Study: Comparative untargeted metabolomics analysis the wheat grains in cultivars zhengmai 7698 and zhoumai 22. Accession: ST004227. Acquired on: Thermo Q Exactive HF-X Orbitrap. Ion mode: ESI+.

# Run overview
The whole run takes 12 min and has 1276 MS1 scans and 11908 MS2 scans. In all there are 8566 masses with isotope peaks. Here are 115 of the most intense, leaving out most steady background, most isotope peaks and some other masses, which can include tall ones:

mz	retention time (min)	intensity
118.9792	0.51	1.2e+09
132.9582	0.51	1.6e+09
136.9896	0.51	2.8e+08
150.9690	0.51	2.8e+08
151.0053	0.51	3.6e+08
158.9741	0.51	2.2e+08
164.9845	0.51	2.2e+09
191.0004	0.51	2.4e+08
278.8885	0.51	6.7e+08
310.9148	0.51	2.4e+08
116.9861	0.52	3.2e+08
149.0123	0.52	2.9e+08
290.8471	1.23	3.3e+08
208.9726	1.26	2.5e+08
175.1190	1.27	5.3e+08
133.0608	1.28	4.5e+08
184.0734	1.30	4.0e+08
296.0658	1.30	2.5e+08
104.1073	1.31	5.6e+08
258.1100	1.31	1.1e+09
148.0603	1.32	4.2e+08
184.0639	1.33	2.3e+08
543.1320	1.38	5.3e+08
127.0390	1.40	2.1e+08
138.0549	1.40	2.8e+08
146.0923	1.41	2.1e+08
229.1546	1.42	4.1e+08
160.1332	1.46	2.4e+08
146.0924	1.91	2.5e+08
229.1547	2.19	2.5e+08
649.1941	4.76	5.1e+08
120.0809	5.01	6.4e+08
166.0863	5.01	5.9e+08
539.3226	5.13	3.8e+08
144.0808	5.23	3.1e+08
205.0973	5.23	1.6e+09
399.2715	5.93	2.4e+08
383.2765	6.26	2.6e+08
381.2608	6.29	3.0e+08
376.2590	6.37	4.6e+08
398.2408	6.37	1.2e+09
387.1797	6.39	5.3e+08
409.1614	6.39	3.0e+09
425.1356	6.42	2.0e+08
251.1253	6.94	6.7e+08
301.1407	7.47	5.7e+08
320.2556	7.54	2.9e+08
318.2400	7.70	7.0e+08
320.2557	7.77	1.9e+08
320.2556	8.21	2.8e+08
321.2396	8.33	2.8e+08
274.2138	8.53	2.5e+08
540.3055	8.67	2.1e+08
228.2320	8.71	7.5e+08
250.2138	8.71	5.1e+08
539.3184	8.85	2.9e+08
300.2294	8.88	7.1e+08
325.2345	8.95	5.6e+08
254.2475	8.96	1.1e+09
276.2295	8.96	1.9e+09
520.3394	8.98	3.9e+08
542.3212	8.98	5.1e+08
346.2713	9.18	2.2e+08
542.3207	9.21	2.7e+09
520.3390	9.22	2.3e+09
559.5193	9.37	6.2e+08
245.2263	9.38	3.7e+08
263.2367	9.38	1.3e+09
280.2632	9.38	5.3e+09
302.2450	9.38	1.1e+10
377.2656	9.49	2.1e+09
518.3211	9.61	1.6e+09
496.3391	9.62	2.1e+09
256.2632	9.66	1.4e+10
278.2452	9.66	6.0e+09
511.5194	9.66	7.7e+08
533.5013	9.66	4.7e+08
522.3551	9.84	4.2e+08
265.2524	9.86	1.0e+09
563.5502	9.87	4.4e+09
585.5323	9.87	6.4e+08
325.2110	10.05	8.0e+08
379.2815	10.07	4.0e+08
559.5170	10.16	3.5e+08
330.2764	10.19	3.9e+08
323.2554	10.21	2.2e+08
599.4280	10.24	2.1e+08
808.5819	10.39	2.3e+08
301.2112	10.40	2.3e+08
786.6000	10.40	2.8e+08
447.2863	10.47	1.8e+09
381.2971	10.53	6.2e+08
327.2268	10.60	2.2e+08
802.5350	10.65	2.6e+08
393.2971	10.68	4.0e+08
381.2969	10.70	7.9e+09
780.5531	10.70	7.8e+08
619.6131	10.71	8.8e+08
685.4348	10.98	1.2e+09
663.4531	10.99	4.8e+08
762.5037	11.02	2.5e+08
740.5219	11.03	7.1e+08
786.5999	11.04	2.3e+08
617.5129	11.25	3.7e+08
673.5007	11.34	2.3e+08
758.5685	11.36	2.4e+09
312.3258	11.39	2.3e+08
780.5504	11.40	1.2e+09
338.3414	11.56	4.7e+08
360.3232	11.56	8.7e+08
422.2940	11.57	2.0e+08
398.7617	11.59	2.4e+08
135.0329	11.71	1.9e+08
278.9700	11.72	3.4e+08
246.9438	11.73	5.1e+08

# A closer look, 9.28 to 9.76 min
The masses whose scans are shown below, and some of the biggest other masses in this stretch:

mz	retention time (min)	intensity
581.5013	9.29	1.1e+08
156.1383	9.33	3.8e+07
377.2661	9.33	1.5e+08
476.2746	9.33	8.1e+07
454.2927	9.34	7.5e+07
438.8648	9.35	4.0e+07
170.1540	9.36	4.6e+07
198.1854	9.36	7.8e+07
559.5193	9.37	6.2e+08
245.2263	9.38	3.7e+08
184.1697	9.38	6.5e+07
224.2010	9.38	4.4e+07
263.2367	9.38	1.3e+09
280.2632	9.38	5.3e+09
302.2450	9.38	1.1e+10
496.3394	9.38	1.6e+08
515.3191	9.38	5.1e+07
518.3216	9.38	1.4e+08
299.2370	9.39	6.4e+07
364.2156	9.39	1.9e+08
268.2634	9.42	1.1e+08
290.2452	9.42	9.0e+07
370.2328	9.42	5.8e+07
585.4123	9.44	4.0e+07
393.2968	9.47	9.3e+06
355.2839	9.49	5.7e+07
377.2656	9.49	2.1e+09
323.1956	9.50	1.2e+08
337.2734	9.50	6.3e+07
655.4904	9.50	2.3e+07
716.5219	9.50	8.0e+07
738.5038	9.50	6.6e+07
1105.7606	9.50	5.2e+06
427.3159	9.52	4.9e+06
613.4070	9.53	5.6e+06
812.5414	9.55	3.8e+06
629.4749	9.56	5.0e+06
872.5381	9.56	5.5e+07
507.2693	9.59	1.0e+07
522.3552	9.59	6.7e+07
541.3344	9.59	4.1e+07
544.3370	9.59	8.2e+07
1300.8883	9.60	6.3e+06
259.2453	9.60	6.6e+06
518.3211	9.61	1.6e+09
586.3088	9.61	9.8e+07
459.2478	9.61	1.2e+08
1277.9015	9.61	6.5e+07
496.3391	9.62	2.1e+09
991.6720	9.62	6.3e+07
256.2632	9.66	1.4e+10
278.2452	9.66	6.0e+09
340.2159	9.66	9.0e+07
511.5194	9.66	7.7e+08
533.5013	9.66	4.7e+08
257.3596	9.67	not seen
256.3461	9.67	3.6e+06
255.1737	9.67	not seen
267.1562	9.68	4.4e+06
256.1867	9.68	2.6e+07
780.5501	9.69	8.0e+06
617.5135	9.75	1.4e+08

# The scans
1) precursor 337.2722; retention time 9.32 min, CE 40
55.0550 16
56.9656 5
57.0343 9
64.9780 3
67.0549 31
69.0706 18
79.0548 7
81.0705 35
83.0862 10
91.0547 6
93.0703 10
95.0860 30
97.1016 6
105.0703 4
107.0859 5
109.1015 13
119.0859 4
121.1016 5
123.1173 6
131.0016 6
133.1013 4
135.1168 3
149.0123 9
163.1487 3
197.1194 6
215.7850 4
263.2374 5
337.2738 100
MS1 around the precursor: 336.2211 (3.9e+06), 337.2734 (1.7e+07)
Tentatively the lipid MG 18:2 (C21H38O4, [M+H-H2O]+). (p = 0.70).
Peak assignments: 55.0550 C4H7+; 57.0343 C3H5O+; 67.0549 C5H7+; 69.0706 C5H9+; 79.0548 C6H7+; 81.0705 C6H9+; 83.0862 C6H11+; 91.0547 C7H7+; 93.0703 C7H9+; 95.0860 C7H11+; 97.1016 C7H13+; 105.0703 C8H9+; 107.0859 C8H11+; 109.1015 C8H13+; 119.0859 C9H11+; 121.1016 C9H13+; 123.1173 C9H15+; 133.1013 C10H13+; 135.1168 C10H15+; 163.1487 C12H19+; 263.2374 C18H31O+ (C3H6O2 lost); 337.2738 C21H37O3+ (precursor)

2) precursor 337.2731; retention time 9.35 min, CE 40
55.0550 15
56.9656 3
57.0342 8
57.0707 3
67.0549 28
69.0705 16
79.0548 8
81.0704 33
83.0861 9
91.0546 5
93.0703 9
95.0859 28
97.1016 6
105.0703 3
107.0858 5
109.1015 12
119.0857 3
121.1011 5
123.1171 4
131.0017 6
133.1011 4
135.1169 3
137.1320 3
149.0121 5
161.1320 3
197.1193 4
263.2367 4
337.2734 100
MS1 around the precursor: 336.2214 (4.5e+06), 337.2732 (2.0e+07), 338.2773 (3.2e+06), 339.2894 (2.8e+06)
Probably MG 18:2, C21H38O4, as [M+H-H2O]+. (p = 0.70).
Peak assignments: 55.0550 C4H7+; 57.0342 C3H5O+; 57.0707 C4H9+; 67.0549 C5H7+; 69.0705 C5H9+; 79.0548 C6H7+; 81.0704 C6H9+; 83.0861 C6H11+; 91.0546 C7H7+; 93.0703 C7H9+; 95.0859 C7H11+; 97.1016 C7H13+; 105.0703 C8H9+; 107.0858 C8H11+; 109.1015 C8H13+; 119.0857 C9H11+; 121.1011 C9H13+; 123.1171 C9H15+; 133.1011 C10H13+; 135.1169 C10H15+; 137.1320 C10H17+; 161.1320 C12H17+; 263.2367 C18H31O+ (C3H6O2 lost); 337.2734 C21H37O3+ (precursor)

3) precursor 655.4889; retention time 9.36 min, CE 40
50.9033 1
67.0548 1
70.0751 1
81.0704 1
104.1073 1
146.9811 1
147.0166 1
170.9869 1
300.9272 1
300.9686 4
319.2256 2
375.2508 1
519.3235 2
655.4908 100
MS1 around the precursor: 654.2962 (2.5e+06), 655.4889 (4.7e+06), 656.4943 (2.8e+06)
Ion formula probably C39H68NaO6+. This scan alone may not settle the call.

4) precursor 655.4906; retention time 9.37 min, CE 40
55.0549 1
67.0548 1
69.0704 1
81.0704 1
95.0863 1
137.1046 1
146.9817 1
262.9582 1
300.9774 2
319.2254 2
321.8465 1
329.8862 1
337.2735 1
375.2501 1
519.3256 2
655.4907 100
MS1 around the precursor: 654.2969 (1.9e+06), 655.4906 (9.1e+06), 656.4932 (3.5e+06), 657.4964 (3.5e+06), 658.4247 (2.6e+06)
Ion formula probably C39H68NaO6+.

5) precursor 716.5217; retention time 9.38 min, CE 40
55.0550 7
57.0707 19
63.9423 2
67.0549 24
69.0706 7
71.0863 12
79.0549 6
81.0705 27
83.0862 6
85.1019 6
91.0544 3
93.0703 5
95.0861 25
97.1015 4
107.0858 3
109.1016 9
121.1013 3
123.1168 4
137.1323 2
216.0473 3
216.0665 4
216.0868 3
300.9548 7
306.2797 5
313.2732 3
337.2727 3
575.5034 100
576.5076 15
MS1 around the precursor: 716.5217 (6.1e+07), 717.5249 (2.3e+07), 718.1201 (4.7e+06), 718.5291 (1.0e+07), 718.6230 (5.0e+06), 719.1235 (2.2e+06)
Fragments are those of a phosphatidylethanolamine. Mass fits PE 34:2, C39H74NO8P, as [M+H]+.
Peak assignments: 55.0550 C4H7+; 57.0707 C4H9+; 67.0549 C5H7+; 69.0706 C5H9+; 71.0863 C5H11+; 79.0549 C6H7+; 81.0705 C6H9+; 83.0862 C6H11+; 85.1019 C6H13+; 93.0703 C7H9+; 95.0861 C7H11+; 97.1015 C7H13+; 109.1016 C8H13+; 123.1168 C9H15+; 216.0665 C12H10NO3+; 306.2797 C20H36NO+; 575.5034 C37H67O4+

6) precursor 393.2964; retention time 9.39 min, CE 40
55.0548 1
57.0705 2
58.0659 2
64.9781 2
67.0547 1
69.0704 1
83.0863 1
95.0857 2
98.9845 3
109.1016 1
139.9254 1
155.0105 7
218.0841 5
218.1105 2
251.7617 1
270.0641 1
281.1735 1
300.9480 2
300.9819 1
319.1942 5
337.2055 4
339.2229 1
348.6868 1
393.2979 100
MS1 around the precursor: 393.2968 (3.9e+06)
Low-mass fragments fit 109.1016 C8H13+, 95.0857 C7H11+, 83.0863 C6H11+, 69.0704 C5H9+, 67.0547 C5H7+, 58.0659 C3H8N+, 57.0705 C4H9+, 55.0548 C4H7+. No formula scored well. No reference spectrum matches.

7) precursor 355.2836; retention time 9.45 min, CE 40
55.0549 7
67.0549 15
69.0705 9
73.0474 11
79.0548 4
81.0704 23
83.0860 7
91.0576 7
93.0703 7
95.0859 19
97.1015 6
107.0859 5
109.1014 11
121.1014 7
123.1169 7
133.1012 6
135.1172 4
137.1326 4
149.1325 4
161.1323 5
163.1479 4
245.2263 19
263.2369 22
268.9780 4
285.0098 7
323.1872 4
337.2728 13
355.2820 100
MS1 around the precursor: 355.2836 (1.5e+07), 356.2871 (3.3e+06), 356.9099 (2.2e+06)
Appears at about the same time as scan 2, and the two masses fit one molecule, C21H38O4, as [M+H-H2O]+ there and [M+H]+ here. Tentative: MG 18:2 (C21H38O4, [M+H]+). Double-bond position and branching are not determined.
Peak assignments: 79.0548 C6H7+; 81.0704 C6H9+; 83.0860 C6H11+; 93.0703 C7H9+; 95.0859 C7H11+; 97.1015 C7H13+; 107.0859 C8H11+; 109.1014 C8H13+; 121.1014 C9H13+; 123.1169 C9H15+; 133.1012 C10H13+; 135.1172 C10H15+; 137.1326 C10H17+; 149.1325 C11H17+; 161.1323 C12H17+; 163.1479 C12H19+; 245.2263 C18H29+; 263.2369 C18H31O+ (C3H8O3 lost); 355.2820 C21H39O4+ (precursor)

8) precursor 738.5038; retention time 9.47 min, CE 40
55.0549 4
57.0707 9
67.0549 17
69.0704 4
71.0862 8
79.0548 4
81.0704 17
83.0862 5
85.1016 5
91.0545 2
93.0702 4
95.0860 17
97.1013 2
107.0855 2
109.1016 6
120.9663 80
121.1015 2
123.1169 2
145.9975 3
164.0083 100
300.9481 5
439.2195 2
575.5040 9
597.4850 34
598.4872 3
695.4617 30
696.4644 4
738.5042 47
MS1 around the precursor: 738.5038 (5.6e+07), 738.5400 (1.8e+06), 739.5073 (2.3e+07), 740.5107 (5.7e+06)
Elutes with scan 5, and the two masses fit one molecule, C39H74NO8P, as [M+H]+ there and [M+Na]+ here. That would make the ion C39H74NNaO8P+.
Peak assignments: 55.0549 C4H7+; 57.0707 C4H9+; 67.0549 C5H7+; 71.0862 C5H11+; 79.0548 C6H7+; 81.0704 C6H9+; 83.0862 C6H11+; 85.1016 C6H13+; 95.0860 C7H11+; 109.1016 C8H13+; 164.0083 C2H8NNaO4P+; 597.4850 C37H66NaO4+; 695.4617 C37H69NaO8P+ (C2H5N lost); 738.5042 C39H74NNaO8P+ (precursor)

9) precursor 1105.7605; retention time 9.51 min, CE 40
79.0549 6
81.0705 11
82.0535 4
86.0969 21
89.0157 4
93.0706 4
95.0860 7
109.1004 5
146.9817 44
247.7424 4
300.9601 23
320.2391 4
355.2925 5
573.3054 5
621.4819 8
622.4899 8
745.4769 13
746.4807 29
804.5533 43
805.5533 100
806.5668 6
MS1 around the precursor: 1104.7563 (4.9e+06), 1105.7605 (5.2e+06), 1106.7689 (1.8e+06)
Low-mass fragments fit 95.0860 C7H11+, 86.0969 C5H12N+, 81.0705 C6H9+, 79.0549 C6H7+. No formula scored well. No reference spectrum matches.

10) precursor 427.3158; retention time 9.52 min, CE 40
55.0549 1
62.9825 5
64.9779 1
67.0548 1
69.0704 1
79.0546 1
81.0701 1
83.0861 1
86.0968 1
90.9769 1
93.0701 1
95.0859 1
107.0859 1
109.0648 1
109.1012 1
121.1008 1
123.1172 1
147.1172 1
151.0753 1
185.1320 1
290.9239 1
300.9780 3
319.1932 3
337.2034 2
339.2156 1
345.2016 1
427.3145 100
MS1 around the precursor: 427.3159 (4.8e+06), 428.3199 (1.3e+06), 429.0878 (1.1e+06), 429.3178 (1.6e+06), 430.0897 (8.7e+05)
Low-mass fragments fit 147.1172 C11H15+, 123.1172 C9H15+, 121.1008 C9H13+, 109.1012 C8H13+, 107.0859 C8H11+, 95.0859 C7H11+, 93.0701 C7H9+, 86.0968 C5H12N+, 83.0861 C6H11+, 81.0701 C6H9+, 79.0546 C6H7+, 69.0704 C5H9+, 67.0548 C5H7+, 55.0549 C4H7+. No formula scored well. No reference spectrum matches.

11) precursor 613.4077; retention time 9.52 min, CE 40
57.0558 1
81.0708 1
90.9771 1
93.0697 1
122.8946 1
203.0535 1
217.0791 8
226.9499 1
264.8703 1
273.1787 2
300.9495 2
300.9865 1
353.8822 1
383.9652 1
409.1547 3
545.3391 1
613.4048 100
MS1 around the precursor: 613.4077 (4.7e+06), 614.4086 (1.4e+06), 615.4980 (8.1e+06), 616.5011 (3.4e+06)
Low-mass fragments fit 93.0697 C7H9+, 81.0708 C6H9+. No formula scored well. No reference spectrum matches.

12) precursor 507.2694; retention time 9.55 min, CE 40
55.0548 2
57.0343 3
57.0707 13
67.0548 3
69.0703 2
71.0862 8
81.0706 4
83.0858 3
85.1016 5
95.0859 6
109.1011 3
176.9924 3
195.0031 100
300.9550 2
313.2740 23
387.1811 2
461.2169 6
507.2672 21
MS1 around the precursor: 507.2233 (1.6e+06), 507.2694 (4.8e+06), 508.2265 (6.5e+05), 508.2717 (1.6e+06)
Probably LPG 16:0, C22H45O9P, as [M+Na]+. (p = 0.85).
Peak assignments: 57.0707 C4H9+; 71.0862 C5H11+; 85.1016 C6H13+; 95.0859 C7H11+; 195.0031 C3H9NaO6P+; 313.2740 C19H37O3+; 507.2672 C22H45NaO9P+ (precursor)

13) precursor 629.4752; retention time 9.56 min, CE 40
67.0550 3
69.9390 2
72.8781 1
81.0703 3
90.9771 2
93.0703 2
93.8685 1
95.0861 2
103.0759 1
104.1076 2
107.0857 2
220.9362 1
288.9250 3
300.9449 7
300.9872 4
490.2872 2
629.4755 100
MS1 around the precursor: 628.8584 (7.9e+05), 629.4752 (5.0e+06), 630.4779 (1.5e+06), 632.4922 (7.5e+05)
Ion formula probably C37H66NaO6+. This scan alone may not settle the call.

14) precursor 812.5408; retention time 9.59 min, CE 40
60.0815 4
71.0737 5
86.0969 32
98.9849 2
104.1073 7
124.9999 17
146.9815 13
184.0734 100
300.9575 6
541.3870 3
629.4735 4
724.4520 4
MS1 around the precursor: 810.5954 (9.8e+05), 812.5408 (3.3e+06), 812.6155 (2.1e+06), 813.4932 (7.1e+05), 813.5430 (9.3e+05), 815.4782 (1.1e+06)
Likely formula C44H78NO10P ([M+H]+, ion C44H79NO10P+). (p = 0.72).
Peak assignments: 86.0969 C5H12N+; 104.1073 C5H14NO+; 124.9999 C2H6O4P+; 184.0734 C5H15NO4P+

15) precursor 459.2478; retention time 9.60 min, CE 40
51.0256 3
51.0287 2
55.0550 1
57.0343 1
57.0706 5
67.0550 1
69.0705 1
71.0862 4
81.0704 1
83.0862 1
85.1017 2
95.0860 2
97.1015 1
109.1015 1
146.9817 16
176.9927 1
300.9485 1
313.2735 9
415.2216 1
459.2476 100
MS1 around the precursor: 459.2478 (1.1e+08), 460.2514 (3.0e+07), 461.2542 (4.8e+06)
Ion formula probably C21H41NaO7P+. (p = 0.59).
Peak assignments: 55.0550 C4H7+; 57.0343 C3H5O+; 57.0706 C4H9+; 67.0550 C5H7+; 69.0705 C5H9+; 71.0862 C5H11+; 81.0704 C6H9+; 83.0862 C6H11+; 85.1017 C6H13+; 95.0860 C7H11+; 97.1015 C7H13+; 109.1015 C8H13+; 146.9817 C2H5NaO4P+; 176.9927 C3H7NaO5P+; 313.2735 C19H37O3+; 415.2216 C19H37NaO6P+ (C2H4O lost); 459.2476 C21H41NaO7P+ (precursor)
Ranked candidates for C21H41O7P [M+Na]+: CCCCCCCCCCCCCCCC(=O)OCC(O)COP1(=O)OCCO1 (in silico): 12%; none of these: 88%

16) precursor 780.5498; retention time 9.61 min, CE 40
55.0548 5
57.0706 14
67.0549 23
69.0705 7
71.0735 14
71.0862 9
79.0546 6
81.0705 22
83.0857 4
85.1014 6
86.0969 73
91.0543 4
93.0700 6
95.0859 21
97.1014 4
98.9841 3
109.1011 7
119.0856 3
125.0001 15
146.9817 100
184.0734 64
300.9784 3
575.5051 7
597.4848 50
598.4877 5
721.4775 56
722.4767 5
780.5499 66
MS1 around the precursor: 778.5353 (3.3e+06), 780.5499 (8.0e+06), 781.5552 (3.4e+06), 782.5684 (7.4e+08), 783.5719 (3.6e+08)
Likely formula C42H80NO8P ([M+Na]+, ion C42H80NNaO8P+). (p = 0.90).
Peak assignments: 55.0548 C4H7+; 57.0706 C4H9+; 67.0549 C5H7+; 69.0705 C5H9+; 71.0862 C5H11+; 79.0546 C6H7+; 81.0705 C6H9+; 85.1014 C6H13+; 86.0969 C5H12N+; 93.0700 C7H9+; 95.0859 C7H11+; 109.1011 C8H13+; 146.9817 C2H5NaO4P+; 721.4775 C39H71NaO8P+ (C3H9N lost); 722.4767 C38H70NNaO8P+ (C4H10 lost); 780.5499 C42H80NNaO8P+ (precursor)

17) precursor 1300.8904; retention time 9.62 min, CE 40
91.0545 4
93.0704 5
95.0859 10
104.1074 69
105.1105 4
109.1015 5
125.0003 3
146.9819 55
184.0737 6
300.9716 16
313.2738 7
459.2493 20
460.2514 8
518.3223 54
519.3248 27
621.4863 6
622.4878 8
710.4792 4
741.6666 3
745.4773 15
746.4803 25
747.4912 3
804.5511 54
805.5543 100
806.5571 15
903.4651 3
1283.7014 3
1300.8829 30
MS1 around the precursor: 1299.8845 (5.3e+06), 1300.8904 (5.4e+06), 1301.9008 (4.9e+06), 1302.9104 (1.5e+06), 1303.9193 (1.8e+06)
Low-mass fragments fit 109.1015 C8H13+, 104.1074 C5H14NO+, 95.0859 C7H11+. No formula scored well. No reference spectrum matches.

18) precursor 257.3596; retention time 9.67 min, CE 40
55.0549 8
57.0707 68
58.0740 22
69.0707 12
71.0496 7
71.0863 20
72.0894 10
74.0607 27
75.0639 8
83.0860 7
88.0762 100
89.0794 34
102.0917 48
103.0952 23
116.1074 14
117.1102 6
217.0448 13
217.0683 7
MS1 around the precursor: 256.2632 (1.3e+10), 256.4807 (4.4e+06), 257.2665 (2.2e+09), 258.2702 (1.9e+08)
Low-mass fragments fit 57.0707 C4H9+, 55.0549 C4H7+. No formula scored well. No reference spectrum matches.

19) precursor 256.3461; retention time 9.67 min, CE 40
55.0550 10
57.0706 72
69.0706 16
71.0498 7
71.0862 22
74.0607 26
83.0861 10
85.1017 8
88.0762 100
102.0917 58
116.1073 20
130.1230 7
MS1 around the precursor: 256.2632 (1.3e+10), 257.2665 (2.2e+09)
Low-mass fragments fit 55.0550 C4H7+. No formula scored well. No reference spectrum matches. The spectrum may be mixed.

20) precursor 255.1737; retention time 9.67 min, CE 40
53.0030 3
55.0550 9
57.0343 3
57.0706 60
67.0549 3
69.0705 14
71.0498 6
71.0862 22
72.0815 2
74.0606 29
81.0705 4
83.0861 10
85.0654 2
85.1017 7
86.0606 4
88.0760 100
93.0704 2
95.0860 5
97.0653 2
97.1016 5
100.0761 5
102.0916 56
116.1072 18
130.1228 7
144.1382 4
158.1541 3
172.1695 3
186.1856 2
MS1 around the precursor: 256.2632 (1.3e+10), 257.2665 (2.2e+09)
Low-mass fragments fit 97.1016 C7H13+, 85.1017 C6H13+, 83.0861 C6H11+, 71.0862 C5H11+, 71.0498 C4H7O+, 69.0705 C5H9+, 57.0706 C4H9+, 55.0550 C4H7+. No formula scored well. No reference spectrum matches.

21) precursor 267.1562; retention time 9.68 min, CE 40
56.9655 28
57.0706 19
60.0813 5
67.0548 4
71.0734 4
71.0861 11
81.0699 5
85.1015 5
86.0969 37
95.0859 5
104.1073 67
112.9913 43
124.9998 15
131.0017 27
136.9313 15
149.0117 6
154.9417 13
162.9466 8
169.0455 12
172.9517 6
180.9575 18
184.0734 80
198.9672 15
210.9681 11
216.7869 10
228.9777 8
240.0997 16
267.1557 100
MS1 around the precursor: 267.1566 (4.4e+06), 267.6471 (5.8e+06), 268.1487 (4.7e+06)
Low-mass fragments fit 104.1073 C5H14NO+, 95.0859 C7H11+, 86.0969 C5H12N+, 85.1015 C6H13+, 81.0699 C6H9+, 71.0861 C5H11+, 60.0813 C3H10N+, 57.0706 C4H9+. No formula scored well. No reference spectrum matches. The spectrum may be mixed.

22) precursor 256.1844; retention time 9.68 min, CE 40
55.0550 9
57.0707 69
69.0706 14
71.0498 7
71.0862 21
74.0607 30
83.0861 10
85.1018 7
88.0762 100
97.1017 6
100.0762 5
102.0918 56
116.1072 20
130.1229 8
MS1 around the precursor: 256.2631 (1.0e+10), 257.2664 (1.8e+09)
Low-mass fragments fit 97.1017 C7H13+, 85.1018 C6H13+, 83.0861 C6H11+, 71.0862 C5H11+, 69.0706 C5H9+, 57.0707 C4H9+, 55.0550 C4H7+. No formula scored well. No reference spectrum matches. The spectrum may be mixed.

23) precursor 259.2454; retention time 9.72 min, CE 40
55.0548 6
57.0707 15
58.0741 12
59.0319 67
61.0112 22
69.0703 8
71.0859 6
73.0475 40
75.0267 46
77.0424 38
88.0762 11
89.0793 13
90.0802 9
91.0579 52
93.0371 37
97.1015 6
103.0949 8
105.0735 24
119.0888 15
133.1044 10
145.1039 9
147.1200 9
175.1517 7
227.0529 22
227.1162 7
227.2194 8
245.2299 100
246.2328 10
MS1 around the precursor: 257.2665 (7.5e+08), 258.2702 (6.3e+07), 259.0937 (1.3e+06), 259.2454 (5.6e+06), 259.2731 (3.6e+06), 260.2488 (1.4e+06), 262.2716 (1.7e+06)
Low-mass fragments fit 71.0859 C5H11+, 57.0707 C4H9+, 55.0548 C4H7+. No formula scored well. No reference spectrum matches.

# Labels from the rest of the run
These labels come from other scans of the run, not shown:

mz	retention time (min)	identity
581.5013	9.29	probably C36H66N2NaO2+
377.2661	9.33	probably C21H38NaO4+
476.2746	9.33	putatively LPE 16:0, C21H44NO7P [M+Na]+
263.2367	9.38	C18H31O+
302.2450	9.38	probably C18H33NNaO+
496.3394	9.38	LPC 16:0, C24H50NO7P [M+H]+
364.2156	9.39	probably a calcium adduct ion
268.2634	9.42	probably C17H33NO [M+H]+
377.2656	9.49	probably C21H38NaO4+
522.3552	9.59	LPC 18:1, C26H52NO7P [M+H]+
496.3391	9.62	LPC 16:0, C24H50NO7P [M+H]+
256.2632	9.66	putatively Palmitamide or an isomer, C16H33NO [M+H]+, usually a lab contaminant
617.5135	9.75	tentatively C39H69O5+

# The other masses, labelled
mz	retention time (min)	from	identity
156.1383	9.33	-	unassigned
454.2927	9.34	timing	probably [M+H]+ of the molecule that gives 476.2746 (putatively LPE 16:0)
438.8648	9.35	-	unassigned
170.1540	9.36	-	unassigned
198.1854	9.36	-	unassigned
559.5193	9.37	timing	probably [2M+H]+ of the molecule that gives 302.2450 (C18H33NO)
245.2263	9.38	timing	probably [M+H-H2O]+ of the molecule that gives 263.2367 (C18H30O)
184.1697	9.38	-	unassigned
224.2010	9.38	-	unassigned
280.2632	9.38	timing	probably [M+H]+ of the molecule that gives 302.2450 (C18H33NO)
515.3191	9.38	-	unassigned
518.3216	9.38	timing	probably [M+Na]+ of the molecule that gives 496.3394 (LPC 16:0)
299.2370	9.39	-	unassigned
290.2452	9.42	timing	probably [M+Na]+ of the molecule that gives 268.2634 (C17H33NO)
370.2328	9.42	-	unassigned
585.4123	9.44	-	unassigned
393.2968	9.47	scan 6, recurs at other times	unassigned (perhaps background, or a peak's tail)
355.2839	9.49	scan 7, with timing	probably [M+H]+ of the molecule that gives 337.2734 (likely MG 18:2)
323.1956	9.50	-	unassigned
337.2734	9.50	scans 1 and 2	likely MG 18:2, C21H38O4 [M+H-H2O]+
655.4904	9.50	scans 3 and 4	tentatively C39H68NaO6+
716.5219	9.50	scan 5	PE 34:2, C39H74NO8P [M+H]+
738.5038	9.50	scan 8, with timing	probably [M+Na]+ of the molecule that gives 716.5219 (PE 34:2)
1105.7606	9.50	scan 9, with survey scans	probably an isotope peak of 1104.7571
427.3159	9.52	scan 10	unassigned
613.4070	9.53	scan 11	unassigned
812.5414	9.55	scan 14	probably C44H78NO10P [M+H]+
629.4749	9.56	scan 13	tentatively C37H66NaO6+
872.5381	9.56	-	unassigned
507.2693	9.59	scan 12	likely LPG 16:0, C22H45O9P [M+Na]+
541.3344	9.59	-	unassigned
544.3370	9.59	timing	probably [M+Na]+ of the molecule that gives 522.3552 (LPC 18:1)
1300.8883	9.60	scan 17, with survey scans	probably an isotope peak of 1299.8839
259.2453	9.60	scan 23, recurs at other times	unassigned (perhaps background, or a peak's tail)
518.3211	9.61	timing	probably [M+Na]+ of the molecule that gives 496.3391 (LPC 16:0)
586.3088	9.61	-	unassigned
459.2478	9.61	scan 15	tentatively C21H41NaO7P+
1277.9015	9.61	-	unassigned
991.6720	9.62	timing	probably [2M+H]+ of the molecule that gives 496.3391 (LPC 16:0)
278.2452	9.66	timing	probably [M+Na]+ of the molecule that gives 256.2632 (putatively Palmitamide or an isomer), usually a lab contaminant
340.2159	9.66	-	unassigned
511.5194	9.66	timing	probably [2M+H]+ of the molecule that gives 256.2632 (putatively Palmitamide or an isomer), usually a lab contaminant
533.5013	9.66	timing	probably [2M+Na]+ of the molecule that gives 256.2632 (putatively Palmitamide or an isomer), usually a lab contaminant
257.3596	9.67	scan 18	unassigned
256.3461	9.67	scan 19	unassigned
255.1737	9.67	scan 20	unassigned
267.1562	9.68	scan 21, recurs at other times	unassigned (perhaps background, or a peak's tail)
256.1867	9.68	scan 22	unassigned
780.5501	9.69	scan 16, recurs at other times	probably C42H80NO8P [M+Na]+ (perhaps background, or a peak's tail)

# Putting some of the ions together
- At 9.33 min, 2 masses probably come from one molecule, putatively LPE 16:0 (C21H44NO7P): 476.2746 [M+Na]+ and 454.2927 [M+H]+.
- At 9.38 min, 2 masses probably come from one molecule, LPC 16:0 (C24H50NO7P): 496.3394 [M+H]+ and 518.3216 [M+Na]+.
- At 9.38 min, 3 masses probably come from one molecule, C18H33NO: 302.2450 [M+Na]+, 280.2632 [M+H]+ and 559.5193 [2M+H]+.
- At 9.38 min, 2 masses probably come from one molecule, C18H30O: 263.2367 [M+H]+ and 245.2263 [M+H-H2O]+.
- At 9.42 min, 2 masses probably come from one molecule, C17H33NO: 268.2634 [M+H]+ and 290.2452 [M+Na]+.
- At 9.50 min, 2 masses probably come from one molecule, PE 34:2 (C39H74NO8P): 716.5219 [M+H]+ and 738.5038 [M+Na]+.
- At 9.50 min, 2 masses probably come from one molecule, likely MG 18:2 (C21H38O4): 337.2734 [M+H-H2O]+ and 355.2839 [M+H]+.
- At 9.59 min, 2 masses probably come from one molecule, LPC 18:1 (C26H52NO7P): 522.3552 [M+H]+ and 544.3370 [M+Na]+.
- At 9.62 min, 3 masses probably come from one molecule, LPC 16:0 (C24H50NO7P): 496.3391 [M+H]+, 518.3211 [M+Na]+ and 991.6720 [2M+H]+.
- At 9.66 min, 4 masses probably come from one molecule, putatively Palmitamide or an isomer (C16H33NO), usually a lab contaminant: 256.2632 [M+H]+, 278.2452 [M+Na]+, 511.5194 [2M+H]+ and 533.5013 [2M+Na]+.